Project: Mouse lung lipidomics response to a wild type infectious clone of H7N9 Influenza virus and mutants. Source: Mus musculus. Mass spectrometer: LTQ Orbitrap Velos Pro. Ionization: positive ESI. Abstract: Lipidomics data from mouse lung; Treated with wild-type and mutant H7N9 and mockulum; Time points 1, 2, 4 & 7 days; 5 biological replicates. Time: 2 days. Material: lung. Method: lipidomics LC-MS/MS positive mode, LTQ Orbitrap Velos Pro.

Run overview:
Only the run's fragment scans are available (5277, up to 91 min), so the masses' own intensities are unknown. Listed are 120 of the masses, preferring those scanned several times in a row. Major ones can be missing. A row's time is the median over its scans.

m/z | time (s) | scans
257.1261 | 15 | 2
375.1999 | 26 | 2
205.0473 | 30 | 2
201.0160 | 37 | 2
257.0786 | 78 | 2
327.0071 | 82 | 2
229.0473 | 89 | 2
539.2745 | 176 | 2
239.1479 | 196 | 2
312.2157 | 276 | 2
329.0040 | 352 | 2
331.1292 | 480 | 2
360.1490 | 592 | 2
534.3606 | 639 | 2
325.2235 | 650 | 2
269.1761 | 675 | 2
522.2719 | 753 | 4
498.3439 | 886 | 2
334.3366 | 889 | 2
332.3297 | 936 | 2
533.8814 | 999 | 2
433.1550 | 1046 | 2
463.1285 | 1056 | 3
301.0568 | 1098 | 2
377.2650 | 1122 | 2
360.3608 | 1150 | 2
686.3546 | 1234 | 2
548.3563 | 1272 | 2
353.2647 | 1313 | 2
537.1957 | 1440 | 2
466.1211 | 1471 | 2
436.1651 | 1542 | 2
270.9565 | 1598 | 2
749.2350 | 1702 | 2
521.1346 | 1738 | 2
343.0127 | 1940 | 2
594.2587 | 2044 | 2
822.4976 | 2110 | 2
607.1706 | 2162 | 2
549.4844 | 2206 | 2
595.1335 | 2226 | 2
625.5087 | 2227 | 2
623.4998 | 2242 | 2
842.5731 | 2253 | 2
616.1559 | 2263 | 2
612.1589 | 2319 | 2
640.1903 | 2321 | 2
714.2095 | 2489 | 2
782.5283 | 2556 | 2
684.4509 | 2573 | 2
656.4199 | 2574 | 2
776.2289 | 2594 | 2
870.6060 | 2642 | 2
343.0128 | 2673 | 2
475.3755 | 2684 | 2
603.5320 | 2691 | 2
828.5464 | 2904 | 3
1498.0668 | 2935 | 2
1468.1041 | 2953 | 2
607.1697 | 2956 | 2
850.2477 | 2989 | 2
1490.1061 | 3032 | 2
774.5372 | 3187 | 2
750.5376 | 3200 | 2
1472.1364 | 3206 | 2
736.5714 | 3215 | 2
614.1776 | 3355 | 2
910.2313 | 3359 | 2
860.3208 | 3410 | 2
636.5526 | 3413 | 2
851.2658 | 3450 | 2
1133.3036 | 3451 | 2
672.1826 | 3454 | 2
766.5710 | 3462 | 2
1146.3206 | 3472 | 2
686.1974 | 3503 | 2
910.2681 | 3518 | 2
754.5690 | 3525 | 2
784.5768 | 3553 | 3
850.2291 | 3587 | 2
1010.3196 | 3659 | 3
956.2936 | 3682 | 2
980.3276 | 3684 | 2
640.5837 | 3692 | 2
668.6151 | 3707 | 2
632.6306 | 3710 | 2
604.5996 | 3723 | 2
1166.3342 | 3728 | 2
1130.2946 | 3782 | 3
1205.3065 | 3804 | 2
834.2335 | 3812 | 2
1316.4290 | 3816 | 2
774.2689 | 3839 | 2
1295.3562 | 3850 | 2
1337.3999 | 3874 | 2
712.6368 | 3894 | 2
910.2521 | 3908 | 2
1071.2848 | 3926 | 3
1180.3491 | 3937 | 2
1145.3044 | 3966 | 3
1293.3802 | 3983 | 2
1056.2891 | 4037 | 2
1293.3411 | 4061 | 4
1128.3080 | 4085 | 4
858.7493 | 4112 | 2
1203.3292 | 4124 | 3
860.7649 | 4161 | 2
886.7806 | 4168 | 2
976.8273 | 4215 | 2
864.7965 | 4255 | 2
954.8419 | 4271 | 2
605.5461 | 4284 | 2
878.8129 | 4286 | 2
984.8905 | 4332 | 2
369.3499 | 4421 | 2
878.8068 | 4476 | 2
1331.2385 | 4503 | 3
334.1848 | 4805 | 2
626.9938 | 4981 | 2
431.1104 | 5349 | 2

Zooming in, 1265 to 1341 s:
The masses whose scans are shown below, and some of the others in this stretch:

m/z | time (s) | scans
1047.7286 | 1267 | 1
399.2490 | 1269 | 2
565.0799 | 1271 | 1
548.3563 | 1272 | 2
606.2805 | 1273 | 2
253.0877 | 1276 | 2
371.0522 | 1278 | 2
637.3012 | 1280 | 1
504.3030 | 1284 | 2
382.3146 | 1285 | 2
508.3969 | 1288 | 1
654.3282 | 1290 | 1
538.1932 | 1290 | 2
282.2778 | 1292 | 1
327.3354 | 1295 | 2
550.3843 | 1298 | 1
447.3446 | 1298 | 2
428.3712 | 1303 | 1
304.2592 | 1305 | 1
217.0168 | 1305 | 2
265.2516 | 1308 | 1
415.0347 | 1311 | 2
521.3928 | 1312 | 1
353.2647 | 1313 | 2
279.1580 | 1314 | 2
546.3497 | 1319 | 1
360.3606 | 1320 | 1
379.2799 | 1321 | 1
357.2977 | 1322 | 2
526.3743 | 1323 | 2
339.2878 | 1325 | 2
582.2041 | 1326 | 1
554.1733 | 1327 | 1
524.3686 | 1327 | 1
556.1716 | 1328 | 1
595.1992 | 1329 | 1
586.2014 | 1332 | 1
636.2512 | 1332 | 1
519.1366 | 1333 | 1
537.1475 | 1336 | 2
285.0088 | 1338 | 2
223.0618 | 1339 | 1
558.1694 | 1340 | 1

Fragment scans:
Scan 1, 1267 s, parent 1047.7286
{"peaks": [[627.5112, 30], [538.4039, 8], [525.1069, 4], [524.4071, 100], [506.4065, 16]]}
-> Composition C52H109N2O14P2+; not identified further. This scan alone may not settle the call. Much of the strong signal is not assigned to this ion.

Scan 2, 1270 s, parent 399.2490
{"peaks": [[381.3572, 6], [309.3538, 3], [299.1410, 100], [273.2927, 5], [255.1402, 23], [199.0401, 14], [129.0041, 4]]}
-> Composition C18H40O7P+; not identified further. This scan alone may not settle the call. Much of the strong signal is not assigned to this ion.

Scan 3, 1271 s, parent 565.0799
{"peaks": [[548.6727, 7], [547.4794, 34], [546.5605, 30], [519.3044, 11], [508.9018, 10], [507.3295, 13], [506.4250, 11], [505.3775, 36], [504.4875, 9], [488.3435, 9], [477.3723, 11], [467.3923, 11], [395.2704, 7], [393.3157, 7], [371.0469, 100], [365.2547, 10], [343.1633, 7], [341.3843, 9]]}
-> Ion formula probably C16H27N2O16P2+. Much of the strong signal is not assigned to this ion.

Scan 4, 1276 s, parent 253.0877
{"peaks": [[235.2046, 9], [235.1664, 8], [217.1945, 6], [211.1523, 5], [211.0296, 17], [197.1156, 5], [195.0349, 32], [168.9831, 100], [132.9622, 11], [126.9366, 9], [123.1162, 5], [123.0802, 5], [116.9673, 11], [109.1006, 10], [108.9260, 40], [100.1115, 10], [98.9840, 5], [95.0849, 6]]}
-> Fragments with one fitting formula: 123.1162 C9H15+, 109.1006 C8H13+, 95.0849 C7H11+.

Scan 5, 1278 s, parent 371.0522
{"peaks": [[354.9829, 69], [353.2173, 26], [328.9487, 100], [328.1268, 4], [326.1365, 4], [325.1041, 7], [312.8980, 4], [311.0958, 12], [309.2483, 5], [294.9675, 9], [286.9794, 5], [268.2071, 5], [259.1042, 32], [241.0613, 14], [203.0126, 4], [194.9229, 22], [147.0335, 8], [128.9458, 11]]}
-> Likely metal adduct ion. This scan alone may not settle the call. Estimated probability 0.76.

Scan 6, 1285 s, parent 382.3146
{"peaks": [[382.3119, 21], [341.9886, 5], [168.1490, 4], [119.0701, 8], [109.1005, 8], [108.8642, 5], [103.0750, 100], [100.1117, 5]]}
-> Fragments with one fitting formula: 119.0701 C5H11O3+, 109.1005 C8H13+, 100.1117 C6H14N+.

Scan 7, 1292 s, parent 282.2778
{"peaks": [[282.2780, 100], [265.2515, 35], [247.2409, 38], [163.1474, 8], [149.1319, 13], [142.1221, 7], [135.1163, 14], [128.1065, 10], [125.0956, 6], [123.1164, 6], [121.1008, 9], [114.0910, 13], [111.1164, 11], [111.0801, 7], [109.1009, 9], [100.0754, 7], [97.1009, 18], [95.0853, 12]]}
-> [M+H]+ of FA 18:1 amide, C18H35NO; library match, given at the level the spectrum supports. Double-bond position and branching are not determined. Compound class: fatty acid amide.
Peak assignments: 95.0853 C7H11+ (C11H25NO lost); 97.1009 C7H13+ (C11H23NO lost); 100.0754 C5H10NO+ (C13H26 lost); 109.1009 C8H13+ (C10H23NO lost); 111.0801 C7H11O+ (C11H25N lost); 111.1164 C8H15+ (C10H21NO lost); 114.0910 C6H12NO+ (C12H24 lost); 121.1008 C9H13+; 123.1164 C9H15+ (C9H21NO lost); 125.0956 C8H13O+ (C10H23N lost); 128.1065 C7H14NO+ (C11H22 lost); 135.1163 C10H15+; 142.1221 C8H16NO+ (C10H20 lost); 149.1319 C11H17+; 247.2409 C18H31+ (H2O + NH3 lost); 265.2515 C18H33O+ (NH3 lost); 282.2780 precursor

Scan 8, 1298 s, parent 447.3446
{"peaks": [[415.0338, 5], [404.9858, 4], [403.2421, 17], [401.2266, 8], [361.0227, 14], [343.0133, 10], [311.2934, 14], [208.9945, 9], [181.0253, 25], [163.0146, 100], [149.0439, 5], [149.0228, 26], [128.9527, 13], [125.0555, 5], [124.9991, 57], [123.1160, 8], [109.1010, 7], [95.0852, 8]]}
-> Fragments with one fitting formula: 123.1160 C9H15+, 109.1010 C8H13+, 95.0852 C7H11+.

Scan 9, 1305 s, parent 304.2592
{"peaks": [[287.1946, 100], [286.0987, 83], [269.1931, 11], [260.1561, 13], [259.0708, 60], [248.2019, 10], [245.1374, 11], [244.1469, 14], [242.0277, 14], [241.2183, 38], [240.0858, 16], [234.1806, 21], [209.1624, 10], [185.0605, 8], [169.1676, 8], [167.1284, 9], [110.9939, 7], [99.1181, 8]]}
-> Composition C18H35NNaO+; not identified further. This ion alone may not settle the call. Much of the strong signal is not assigned to this ion.

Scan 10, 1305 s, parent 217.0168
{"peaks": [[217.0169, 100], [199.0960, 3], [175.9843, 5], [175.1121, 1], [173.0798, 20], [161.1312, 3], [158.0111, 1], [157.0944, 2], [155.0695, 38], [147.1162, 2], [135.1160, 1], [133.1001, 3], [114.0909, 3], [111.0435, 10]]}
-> No annotation.

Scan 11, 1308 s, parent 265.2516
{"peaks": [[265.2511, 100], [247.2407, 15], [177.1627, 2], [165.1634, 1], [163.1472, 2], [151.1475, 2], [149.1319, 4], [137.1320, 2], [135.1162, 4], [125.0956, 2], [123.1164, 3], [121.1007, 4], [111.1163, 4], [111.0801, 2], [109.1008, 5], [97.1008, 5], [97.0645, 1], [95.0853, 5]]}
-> Composition C18H33O+; not identified further. Estimated probability 1.00. Likely class: Fatty Acyls.
Peak assignments: 95.0853 C7H11+ (C11H22O lost); 97.0645 C6H9O+ (C12H24 lost); 97.1008 C7H13+ (C11H20O lost); 109.1008 C8H13+ (C10H20O lost); 111.0801 C7H11O+ (C11H22 lost); 111.1163 C8H15+ (C10H18O lost); 121.1007 C9H13+ (C9H20O lost); 123.1164 C9H15+ (C9H18O lost); 125.0956 C8H13O+ (C10H20 lost); 135.1162 C10H15+ (C8H18O lost); 137.1320 C10H17+ (C8H16O lost); 149.1319 C11H17+ (C7H16O lost); 151.1475 C11H19+ (C7H14O lost); 163.1472 C12H19+ (C6H14O lost); 165.1634 C12H21+ (C6H12O lost); 177.1627 C13H21+ (C5H12O lost); 247.2407 C18H31+ (H2O lost); 265.2511 precursor

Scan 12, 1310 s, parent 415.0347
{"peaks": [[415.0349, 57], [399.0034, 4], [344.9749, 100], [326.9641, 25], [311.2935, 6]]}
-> Likely inorganic or metal-containing ion. Estimated probability 0.80.

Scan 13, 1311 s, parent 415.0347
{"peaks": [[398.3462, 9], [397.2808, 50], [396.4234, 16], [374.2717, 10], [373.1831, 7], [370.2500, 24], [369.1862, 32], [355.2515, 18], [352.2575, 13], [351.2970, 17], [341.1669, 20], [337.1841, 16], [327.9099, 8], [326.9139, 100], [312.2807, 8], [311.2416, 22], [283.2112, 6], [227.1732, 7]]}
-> Likely inorganic or metal-containing ion. This scan alone may not settle the call. Estimated probability 0.78.

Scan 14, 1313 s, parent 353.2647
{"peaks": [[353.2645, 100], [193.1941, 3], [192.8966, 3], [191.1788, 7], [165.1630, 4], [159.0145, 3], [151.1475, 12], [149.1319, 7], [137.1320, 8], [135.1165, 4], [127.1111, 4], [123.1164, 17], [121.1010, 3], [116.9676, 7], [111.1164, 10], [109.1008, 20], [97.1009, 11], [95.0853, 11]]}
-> Fragments with one fitting formula: 151.1475 C11H19+, 149.1319 C11H17+, 137.1320 C10H17+, 135.1165 C10H15+, 123.1164 C9H15+, 121.1010 C9H13+, 111.1164 C8H15+, 109.1008 C8H13+, 97.1009 C7H13+, 95.0853 C7H11+. Candidate ion formulas, none certain: C21H37O4+ 0.25.

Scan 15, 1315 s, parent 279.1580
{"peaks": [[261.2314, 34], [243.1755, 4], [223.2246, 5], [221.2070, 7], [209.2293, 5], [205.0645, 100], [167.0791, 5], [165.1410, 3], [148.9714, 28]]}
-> Composition C16H23O4+; not identified further. This scan alone may not settle the call. Much of the strong signal is not assigned to this ion.

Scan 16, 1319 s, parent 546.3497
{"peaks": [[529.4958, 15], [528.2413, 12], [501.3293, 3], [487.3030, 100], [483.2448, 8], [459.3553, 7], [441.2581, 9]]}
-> Likely the lipid LPC 18:0 (C26H54NO7P, [M+Na]+). This scan alone may not settle the call. Estimated probability 0.88.

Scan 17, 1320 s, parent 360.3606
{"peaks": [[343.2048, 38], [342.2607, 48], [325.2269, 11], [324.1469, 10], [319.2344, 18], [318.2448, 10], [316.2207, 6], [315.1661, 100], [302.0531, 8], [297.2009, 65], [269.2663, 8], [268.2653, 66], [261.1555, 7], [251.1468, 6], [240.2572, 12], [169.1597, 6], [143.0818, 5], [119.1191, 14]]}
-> Composition C25H46N+; not identified further. This scan alone may not settle the call.

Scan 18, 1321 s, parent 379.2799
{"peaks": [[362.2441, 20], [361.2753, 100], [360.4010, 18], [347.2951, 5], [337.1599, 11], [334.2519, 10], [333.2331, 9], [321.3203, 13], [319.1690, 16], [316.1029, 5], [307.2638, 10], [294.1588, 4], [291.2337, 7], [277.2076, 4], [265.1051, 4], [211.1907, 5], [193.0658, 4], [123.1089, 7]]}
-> Ion formula probably C21H40NaO4+. This ion alone may not settle the call. Much of the strong signal is not assigned to this ion.

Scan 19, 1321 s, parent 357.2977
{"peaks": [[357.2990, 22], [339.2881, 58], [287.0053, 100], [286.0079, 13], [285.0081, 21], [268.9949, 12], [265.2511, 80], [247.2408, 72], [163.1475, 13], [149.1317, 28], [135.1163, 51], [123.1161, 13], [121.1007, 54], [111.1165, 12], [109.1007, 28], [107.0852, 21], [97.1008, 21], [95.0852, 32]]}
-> Composition C21H41O4+; not identified further. Estimated probability 1.00. Likely class: Glycerolipids.
Peak assignments: 95.0852 C7H11+; 97.1008 C7H13+; 107.0852 C8H11+; 109.1007 C8H13+; 111.1165 C8H15+; 121.1007 C9H13+; 123.1161 C9H15+; 135.1163 C10H15+; 149.1317 C11H17+; 163.1475 C12H19+; 247.2408 C18H31+; 265.2511 C18H33O+ (C3H8O3 lost); 339.2881 C21H39O3+ (H2O lost); 357.2990 precursor

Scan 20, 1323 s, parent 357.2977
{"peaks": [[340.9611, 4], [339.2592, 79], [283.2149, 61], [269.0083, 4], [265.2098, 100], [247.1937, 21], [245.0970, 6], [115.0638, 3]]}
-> Composition C21H41O4+; not identified further. This scan alone may not settle the call. Much of the strong signal is not assigned to this ion.

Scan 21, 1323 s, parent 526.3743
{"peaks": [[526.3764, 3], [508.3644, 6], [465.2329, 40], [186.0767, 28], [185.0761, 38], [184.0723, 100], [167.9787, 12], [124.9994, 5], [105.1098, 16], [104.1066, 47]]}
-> Ion formula probably C26H55NO7P+. Estimated probability 0.88. Likely class: Glycerophospholipids. What was isolated is the M+2 isotope of that ion.

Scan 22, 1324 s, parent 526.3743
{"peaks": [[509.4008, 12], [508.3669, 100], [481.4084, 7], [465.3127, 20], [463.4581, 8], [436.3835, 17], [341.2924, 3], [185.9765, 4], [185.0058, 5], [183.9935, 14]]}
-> Ion formula probably C26H55NO7P+. What was isolated is the M+2 isotope of that ion.

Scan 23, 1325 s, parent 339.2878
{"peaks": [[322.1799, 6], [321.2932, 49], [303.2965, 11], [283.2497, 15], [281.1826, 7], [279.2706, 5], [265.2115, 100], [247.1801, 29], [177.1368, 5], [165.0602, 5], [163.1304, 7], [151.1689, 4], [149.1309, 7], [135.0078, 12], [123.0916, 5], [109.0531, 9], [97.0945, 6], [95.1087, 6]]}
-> Ion formula probably C21H39O3+. Much of the strong signal is not assigned to this ion.

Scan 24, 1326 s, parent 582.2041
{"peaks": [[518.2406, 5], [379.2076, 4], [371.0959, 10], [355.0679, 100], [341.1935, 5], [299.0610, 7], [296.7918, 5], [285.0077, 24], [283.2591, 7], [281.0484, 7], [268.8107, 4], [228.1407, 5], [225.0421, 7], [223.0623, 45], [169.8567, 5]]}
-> Likely siloxane background ion. Estimated probability 0.95.

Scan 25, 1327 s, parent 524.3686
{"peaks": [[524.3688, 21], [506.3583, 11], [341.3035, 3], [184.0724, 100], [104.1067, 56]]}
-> LPC 18:0, C26H54NO7P, [M+H]+; lysophosphatidylcholine by its class-specific fragments. The spectrum gives chain length, not branching or attachment site.
Peak assignments: 104.1067 C5H14NO+; 184.0724 C5H15NO4P+; 506.3583 C26H53NO6P+ (H2O lost); 524.3688 precursor

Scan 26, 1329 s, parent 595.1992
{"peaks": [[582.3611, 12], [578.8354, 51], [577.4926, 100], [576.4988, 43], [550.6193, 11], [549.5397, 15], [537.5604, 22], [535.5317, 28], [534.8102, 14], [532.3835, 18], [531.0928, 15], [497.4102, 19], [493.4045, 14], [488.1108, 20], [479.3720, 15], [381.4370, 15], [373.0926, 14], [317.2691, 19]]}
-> Ion formula probably C28H35O14+. Much of the strong signal is not assigned to this ion.

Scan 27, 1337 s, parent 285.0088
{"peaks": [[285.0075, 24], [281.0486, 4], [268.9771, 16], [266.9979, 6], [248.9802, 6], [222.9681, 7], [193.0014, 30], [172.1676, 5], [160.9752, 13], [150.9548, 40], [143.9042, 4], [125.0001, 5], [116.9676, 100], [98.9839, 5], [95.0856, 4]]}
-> Likely inorganic or metal-containing ion. Estimated probability 0.80.

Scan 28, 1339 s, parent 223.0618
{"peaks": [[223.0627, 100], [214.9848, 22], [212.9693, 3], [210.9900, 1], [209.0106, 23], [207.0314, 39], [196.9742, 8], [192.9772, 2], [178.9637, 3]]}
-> Likely siloxane background ion. Estimated probability 0.95.

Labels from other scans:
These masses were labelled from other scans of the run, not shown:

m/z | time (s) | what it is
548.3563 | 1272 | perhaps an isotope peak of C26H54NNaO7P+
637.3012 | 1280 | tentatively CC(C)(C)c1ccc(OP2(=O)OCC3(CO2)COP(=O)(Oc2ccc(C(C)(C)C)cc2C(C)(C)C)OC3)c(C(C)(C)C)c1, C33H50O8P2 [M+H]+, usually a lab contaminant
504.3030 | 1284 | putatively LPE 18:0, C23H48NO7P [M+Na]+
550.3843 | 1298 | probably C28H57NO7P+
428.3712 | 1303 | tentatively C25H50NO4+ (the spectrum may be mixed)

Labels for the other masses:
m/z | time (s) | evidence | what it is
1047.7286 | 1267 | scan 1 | probably C52H109N2O14P2+ (the spectrum may be mixed)
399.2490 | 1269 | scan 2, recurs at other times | probably C18H40O7P+ (the spectrum may be mixed) (perhaps background, or a peak's tail)
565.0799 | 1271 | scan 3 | tentatively C16H27N2O16P2+ (the spectrum may be mixed)
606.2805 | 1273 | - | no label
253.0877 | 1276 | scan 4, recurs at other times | no label (perhaps background, or a peak's tail)
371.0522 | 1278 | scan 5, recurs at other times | probably a metal adduct ion (perhaps background, or a peak's tail)
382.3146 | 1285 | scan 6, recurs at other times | no label (perhaps background, or a peak's tail)
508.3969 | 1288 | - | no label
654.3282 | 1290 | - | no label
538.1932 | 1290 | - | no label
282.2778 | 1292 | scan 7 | putatively FA 18:1 amide, C18H35NO [M+H]+, usually a lab contaminant
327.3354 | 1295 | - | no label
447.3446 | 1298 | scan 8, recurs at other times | no label (perhaps background, or a peak's tail)
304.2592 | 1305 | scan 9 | probably C18H35NNaO+ (the spectrum may be mixed)
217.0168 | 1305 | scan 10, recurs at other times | no label (perhaps background, or a peak's tail)
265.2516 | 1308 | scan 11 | C18H33O+
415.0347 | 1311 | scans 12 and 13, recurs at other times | probably an inorganic or metal-containing ion (perhaps background, or a peak's tail)
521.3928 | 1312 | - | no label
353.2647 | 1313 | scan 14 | no label
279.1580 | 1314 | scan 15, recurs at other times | probably C16H23O4+ (the spectrum may be mixed) (perhaps background, or a peak's tail)
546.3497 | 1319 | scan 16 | likely LPC 18:0, C26H54NO7P [M+Na]+
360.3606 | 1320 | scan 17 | probably C25H46N+
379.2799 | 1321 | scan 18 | tentatively C21H40NaO4+ (the spectrum may be mixed)
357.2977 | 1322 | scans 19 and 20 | C21H41O4+
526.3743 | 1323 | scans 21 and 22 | perhaps an isotope peak of C26H55NO7P+
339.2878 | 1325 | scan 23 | tentatively C21H39O3+ (the spectrum may be mixed)
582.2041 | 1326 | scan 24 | probably a siloxane background ion
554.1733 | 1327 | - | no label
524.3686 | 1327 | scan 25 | LPC 18:0, C26H54NO7P [M+H]+
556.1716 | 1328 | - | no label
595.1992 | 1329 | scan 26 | tentatively C28H35O14+ (the spectrum may be mixed)
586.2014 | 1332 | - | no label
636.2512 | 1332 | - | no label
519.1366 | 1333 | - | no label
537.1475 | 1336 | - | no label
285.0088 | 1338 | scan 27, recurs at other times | probably an inorganic or metal-containing ion (perhaps background, or a peak's tail)
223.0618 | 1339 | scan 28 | probably a siloxane background ion
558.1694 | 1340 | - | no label